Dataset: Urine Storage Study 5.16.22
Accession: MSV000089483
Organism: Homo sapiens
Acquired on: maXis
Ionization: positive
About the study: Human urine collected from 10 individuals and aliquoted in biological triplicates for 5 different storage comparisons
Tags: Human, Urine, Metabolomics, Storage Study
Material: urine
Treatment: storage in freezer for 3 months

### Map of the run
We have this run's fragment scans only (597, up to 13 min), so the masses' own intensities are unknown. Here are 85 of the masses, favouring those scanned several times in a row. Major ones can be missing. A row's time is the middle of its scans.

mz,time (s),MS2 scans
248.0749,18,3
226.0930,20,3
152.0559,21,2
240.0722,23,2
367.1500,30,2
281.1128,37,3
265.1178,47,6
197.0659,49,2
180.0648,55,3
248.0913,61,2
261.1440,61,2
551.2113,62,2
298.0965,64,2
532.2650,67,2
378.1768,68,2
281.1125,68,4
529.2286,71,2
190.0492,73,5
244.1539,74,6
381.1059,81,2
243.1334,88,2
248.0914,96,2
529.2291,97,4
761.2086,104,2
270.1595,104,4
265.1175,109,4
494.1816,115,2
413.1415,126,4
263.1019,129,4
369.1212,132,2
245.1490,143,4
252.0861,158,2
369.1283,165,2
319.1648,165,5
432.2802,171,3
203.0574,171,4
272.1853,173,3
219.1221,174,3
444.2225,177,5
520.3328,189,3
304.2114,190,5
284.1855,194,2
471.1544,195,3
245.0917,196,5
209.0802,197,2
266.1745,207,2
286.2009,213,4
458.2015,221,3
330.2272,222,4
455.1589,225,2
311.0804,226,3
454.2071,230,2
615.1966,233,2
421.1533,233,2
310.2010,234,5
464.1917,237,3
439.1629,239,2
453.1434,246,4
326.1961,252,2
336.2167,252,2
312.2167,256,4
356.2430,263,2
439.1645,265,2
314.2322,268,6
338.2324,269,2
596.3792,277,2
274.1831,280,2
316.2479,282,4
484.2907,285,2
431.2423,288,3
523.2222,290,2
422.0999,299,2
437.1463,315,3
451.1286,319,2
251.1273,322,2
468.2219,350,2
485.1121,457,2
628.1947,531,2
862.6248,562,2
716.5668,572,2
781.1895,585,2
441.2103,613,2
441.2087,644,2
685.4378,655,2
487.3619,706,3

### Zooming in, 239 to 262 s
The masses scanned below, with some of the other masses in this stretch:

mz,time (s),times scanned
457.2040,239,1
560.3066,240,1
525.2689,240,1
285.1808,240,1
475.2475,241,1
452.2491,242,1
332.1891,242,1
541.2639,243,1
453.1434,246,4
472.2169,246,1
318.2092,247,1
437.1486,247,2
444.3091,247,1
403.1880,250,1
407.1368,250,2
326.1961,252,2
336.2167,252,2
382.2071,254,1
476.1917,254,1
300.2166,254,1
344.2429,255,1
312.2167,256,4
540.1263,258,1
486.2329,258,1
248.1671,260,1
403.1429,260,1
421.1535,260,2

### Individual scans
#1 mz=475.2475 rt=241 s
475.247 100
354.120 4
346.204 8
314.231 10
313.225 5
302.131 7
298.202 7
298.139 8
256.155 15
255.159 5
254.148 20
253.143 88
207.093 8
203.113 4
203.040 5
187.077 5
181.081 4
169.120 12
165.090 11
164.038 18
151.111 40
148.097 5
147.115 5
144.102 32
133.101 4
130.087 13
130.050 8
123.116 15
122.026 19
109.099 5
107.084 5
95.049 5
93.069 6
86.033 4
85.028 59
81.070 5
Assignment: Assigned product ions: 253.143 C14H21O4+, 169.120 C10H17O2+, 151.111 C10H15O+, 123.116 C9H15+, 122.026 C3H8NO2S+, 85.028 C4H5O2+. Likely formula C22H38N2O7S ([M+H]+, ion C22H39N2O7S+).
Chance of each structure for C22H38N2O7S [M+H]+:
CCCCCC=CC(CC(=O)OC(CC(=O)[O-])C[N+](C)(C)C)SCC(NC(C)=O)C(=O)O (in silico), p=17%
other, p=83%

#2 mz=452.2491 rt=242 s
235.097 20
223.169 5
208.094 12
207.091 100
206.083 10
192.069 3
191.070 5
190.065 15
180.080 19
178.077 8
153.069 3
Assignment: The ion is C20H38NO10+. A better scan would help confirm this. Some main peaks are unassigned, so the spectrum may be mixed.

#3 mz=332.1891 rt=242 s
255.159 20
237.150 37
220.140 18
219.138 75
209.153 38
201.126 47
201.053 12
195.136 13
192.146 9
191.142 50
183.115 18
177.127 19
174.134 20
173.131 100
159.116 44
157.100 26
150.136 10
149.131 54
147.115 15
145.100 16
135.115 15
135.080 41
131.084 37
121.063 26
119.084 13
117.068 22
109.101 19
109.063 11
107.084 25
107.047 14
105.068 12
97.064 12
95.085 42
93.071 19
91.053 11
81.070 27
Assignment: The ion is C16H30NO4S+.

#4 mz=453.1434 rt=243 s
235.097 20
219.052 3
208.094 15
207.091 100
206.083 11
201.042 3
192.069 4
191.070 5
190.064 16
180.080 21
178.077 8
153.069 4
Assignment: Fragments: 207.091 C14H11N2+, 190.064 C14H8N+, 180.080 C13H10N+. The ion is C22H22ClN6O3+.

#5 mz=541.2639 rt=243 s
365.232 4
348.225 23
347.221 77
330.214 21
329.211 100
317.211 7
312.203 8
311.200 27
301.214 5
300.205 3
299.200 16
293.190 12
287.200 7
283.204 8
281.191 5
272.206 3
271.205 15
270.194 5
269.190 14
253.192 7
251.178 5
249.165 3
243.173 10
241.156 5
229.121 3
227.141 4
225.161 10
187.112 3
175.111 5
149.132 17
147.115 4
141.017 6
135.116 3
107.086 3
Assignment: Fragment formulas: 347.221 C21H31O4+, 329.211 C21H29O3+, 311.200 C21H27O2+. Tentatively CC12CCC(OC3OC(C(=O)O)C(O)C(O)C3O)CC1CCC1C2C(=O)CC2(C)C1CCC2(O)C(=O)CO or a related isomer (C27H40O11, [M+H]+). Likely class: Steroids and steroid derivatives.
Chance of each structure for C27H40O11 [M+H]+:
CC12CCC(OC3OC(C(=O)O)C(O)C(O)C3O)CC1CCC1C2C(=O)CC2(C)C1CCC2(O)C(=O)CO, p=33%
CC12CCC(O)CC1CCC1C2C(=O)CC2(C)C1CCC2(O)C(=O)COC1OC(C(=O)O)C(O)C(O)C1O, p=23%
other, p=44%

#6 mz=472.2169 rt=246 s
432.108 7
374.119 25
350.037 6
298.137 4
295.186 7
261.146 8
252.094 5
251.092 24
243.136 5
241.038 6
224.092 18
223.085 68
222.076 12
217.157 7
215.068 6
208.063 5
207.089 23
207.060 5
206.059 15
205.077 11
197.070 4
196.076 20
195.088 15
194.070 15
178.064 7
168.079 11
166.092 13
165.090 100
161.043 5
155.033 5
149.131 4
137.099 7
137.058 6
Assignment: The ion is C22H34NO10+. Likely class: Organooxygen compounds. A better scan would help confirm this.

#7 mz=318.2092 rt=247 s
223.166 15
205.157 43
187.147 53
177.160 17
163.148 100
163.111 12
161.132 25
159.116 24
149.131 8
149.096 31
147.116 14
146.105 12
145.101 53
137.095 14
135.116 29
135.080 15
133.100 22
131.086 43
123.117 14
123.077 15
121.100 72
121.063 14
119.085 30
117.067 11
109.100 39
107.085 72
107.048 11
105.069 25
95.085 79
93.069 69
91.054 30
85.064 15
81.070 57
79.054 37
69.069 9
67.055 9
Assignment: Fragment formulas: 163.148 C12H19+, 121.100 C9H13+, 107.085 C8H11+, 95.085 C7H11+. Tentative composition C16H32NO3S+.

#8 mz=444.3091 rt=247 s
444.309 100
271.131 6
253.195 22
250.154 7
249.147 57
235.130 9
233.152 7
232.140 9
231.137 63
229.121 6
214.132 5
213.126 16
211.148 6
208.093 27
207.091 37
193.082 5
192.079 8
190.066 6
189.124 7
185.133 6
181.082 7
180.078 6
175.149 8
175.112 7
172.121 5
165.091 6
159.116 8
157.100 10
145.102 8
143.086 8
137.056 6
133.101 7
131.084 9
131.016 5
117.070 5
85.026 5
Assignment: Tentative composition C27H42NO4+. A better scan would help confirm this.

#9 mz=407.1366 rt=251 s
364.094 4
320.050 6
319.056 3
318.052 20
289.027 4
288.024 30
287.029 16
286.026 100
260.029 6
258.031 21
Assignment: Fragment formulas: 318.052 C16H13ClNO4+, 258.031 C14H9ClNO2+. C20H23ClN2O5, seen as [M+H]+; assigned to Amlodipine metabolite M9, CCOC(=O)c1c(COCCN)nc(C)c(C(=O)OC)c1-c1ccccc1Cl. Some main peaks are unassigned, so the spectrum may be mixed.

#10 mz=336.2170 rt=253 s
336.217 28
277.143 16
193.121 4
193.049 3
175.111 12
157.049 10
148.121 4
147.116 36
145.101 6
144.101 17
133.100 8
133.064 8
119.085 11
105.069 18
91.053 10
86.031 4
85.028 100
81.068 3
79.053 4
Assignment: Precursor loses C3H9N to 277.143. Fragment formulas: 147.116 C11H15+, 105.069 C8H9+, 85.028 C4H5O2+. A weak lead: CAR 12:4, C19H29NO4, [M+H]+.

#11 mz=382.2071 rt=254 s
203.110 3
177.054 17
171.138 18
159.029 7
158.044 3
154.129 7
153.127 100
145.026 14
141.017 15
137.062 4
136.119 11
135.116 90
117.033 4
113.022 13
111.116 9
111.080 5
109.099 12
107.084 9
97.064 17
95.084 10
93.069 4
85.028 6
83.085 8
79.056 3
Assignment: Fragments: 177.054 C10H9O3+, 153.127 C10H17O+, 141.017 C6H5O4+, 135.116 C10H15+, 113.022 C5H5O3+, 97.064 C6H9O+. Likely formula C16H28O9 ([M+NH4]+, ion C16H32NO9+).

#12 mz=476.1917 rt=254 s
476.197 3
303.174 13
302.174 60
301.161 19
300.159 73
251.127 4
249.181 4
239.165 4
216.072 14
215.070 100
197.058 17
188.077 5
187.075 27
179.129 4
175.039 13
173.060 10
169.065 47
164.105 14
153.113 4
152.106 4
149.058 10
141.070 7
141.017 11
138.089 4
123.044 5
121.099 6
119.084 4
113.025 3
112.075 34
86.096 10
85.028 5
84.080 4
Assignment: Precursor loses C6H8O6 to 300.159. Assigned ions: 302.174 C18H24NO3+, 300.159 C18H22NO3+, 215.070 C13H11O3+, 169.065 C12H9O+. Tentative composition C24H30NO9+.

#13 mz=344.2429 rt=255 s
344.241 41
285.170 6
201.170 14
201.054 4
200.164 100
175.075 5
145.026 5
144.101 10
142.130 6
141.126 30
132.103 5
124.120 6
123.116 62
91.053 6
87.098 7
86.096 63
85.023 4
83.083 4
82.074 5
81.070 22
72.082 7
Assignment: Fragment formulas: 200.164 C11H22NO2+, 141.126 C9H17O+, 123.116 C9H15+, 86.096 C5H12N+. A weak lead: CAR 11:1;O, C18H33NO5, [M+H]+.

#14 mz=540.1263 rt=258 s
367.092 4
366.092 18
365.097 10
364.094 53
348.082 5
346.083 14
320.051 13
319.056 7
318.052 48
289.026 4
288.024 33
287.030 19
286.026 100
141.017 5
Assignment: Fragment formulas: 364.094 C18H19ClNO5+, 318.052 C16H13ClNO4+, 288.024 C11H11ClNO6+. Likely formula C24H26ClNO11 ([M+H]+, ion C24H27ClNO11+). Likely class: Organooxygen compounds.
Chance of each structure for C24H26ClNO11 [M+H]+:
CCOC(=O)c1c(COC2OC(C(=O)O)C(O)C(O)C2O)nc(C)c(C(=O)OC)c1-c1ccccc1Cl (in silico), p=17%
other, p=83%

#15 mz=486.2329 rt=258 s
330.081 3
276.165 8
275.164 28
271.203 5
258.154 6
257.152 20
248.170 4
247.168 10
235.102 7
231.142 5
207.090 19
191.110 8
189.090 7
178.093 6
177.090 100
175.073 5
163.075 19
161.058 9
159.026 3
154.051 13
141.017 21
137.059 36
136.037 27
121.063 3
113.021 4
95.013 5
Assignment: The ion is C23H36NO10+.

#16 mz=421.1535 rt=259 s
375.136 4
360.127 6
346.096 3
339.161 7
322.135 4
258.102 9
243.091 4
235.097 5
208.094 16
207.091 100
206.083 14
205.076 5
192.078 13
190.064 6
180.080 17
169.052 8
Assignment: Assigned product ions: 207.091 C14H11N2+, 190.064 C14H8N+, 180.080 C13H10N+, 169.052 C8H10ClN2+. [M+H]+, C22H21ClN6O, CCCCc1nc(Cl)c(C=O)n1Cc1ccc(-c2ccccc2-c2nn[nH]n2)cc1, Losartan Carboxaldehyde [level 2] No standard was run, so an isomer is possible. Compound class: Organoheterocyclic compounds > Azoles.

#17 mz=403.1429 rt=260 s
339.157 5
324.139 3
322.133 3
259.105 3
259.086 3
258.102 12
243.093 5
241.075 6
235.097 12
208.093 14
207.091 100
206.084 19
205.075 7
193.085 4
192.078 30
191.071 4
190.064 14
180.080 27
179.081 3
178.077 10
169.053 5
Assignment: Appears at about the same time as scan 16, and the two masses fit one molecule, C22H21ClN6O, as [M+H]+ there and [M+H-H2O]+ here. The ion is then C22H20ClN6+.
Chance of each structure:
CCC=Cc1nc(Cl)c(CO)n1Cc1ccc(-c2ccccc2-c2nn[nH]n2)cc1 as [M+H-H2O]+, p=16%
C#CCCc1nc(Cl)c(C)n1Cc1ccc(-c2ccccc2-c2nn[nH]n2)cc1 as [M+H]+ (in silico), p=7%
other, p=77%

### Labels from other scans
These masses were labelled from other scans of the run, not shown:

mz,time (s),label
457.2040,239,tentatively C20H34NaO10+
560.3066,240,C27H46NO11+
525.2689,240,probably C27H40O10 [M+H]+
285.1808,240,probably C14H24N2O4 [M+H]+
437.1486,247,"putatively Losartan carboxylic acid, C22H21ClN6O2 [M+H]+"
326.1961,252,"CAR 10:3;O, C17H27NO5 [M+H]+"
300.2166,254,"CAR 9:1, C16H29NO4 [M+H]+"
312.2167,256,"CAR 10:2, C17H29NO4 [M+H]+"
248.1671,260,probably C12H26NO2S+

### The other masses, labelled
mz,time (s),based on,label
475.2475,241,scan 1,probably C22H38N2O7S [M+H]+
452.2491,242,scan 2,probably C20H38NO10+ (the spectrum may be mixed)
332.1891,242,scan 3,C16H30NO4S+
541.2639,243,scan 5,"tentatively CC12CCC(OC3OC(C(=O)O)C(O)C(O)C3O)CC1CCC1C2C(=O)CC2(C)C1CCC2(O)C(=O)CO or an isomer, C27H40O11 [M+H]+"
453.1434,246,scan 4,C22H22ClN6O3+
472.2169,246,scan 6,probably C22H34NO10+
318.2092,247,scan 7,tentatively C16H32NO3S+
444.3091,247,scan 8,tentatively C27H42NO4+
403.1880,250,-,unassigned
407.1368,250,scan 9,"likely Amlodipine metabolite M9, C20H23ClN2O5 [M+H]+ (the spectrum may be mixed)"
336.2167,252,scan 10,"tentatively CAR 12:4, C19H29NO4 [M+H]+"
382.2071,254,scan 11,probably C16H28O9 [M+NH4]+
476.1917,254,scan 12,tentatively C24H30NO9+
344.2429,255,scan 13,"tentatively CAR 11:1;O, C18H33NO5 [M+H]+"
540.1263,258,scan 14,probably C24H26ClNO11 [M+H]+
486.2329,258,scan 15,C23H36NO10+
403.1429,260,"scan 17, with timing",probably [M+H-H2O]+ of the molecule that gives 421.1535 (putatively Losartan Carboxaldehyde)
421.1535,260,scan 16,"putatively Losartan Carboxaldehyde, C22H21ClN6O [M+H]+"

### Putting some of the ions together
- At 260 s, 2 masses probably come from one molecule, putatively Losartan Carboxaldehyde (C22H21ClN6O): 421.1535 [M+H]+ and 403.1429 [M+H-H2O]+.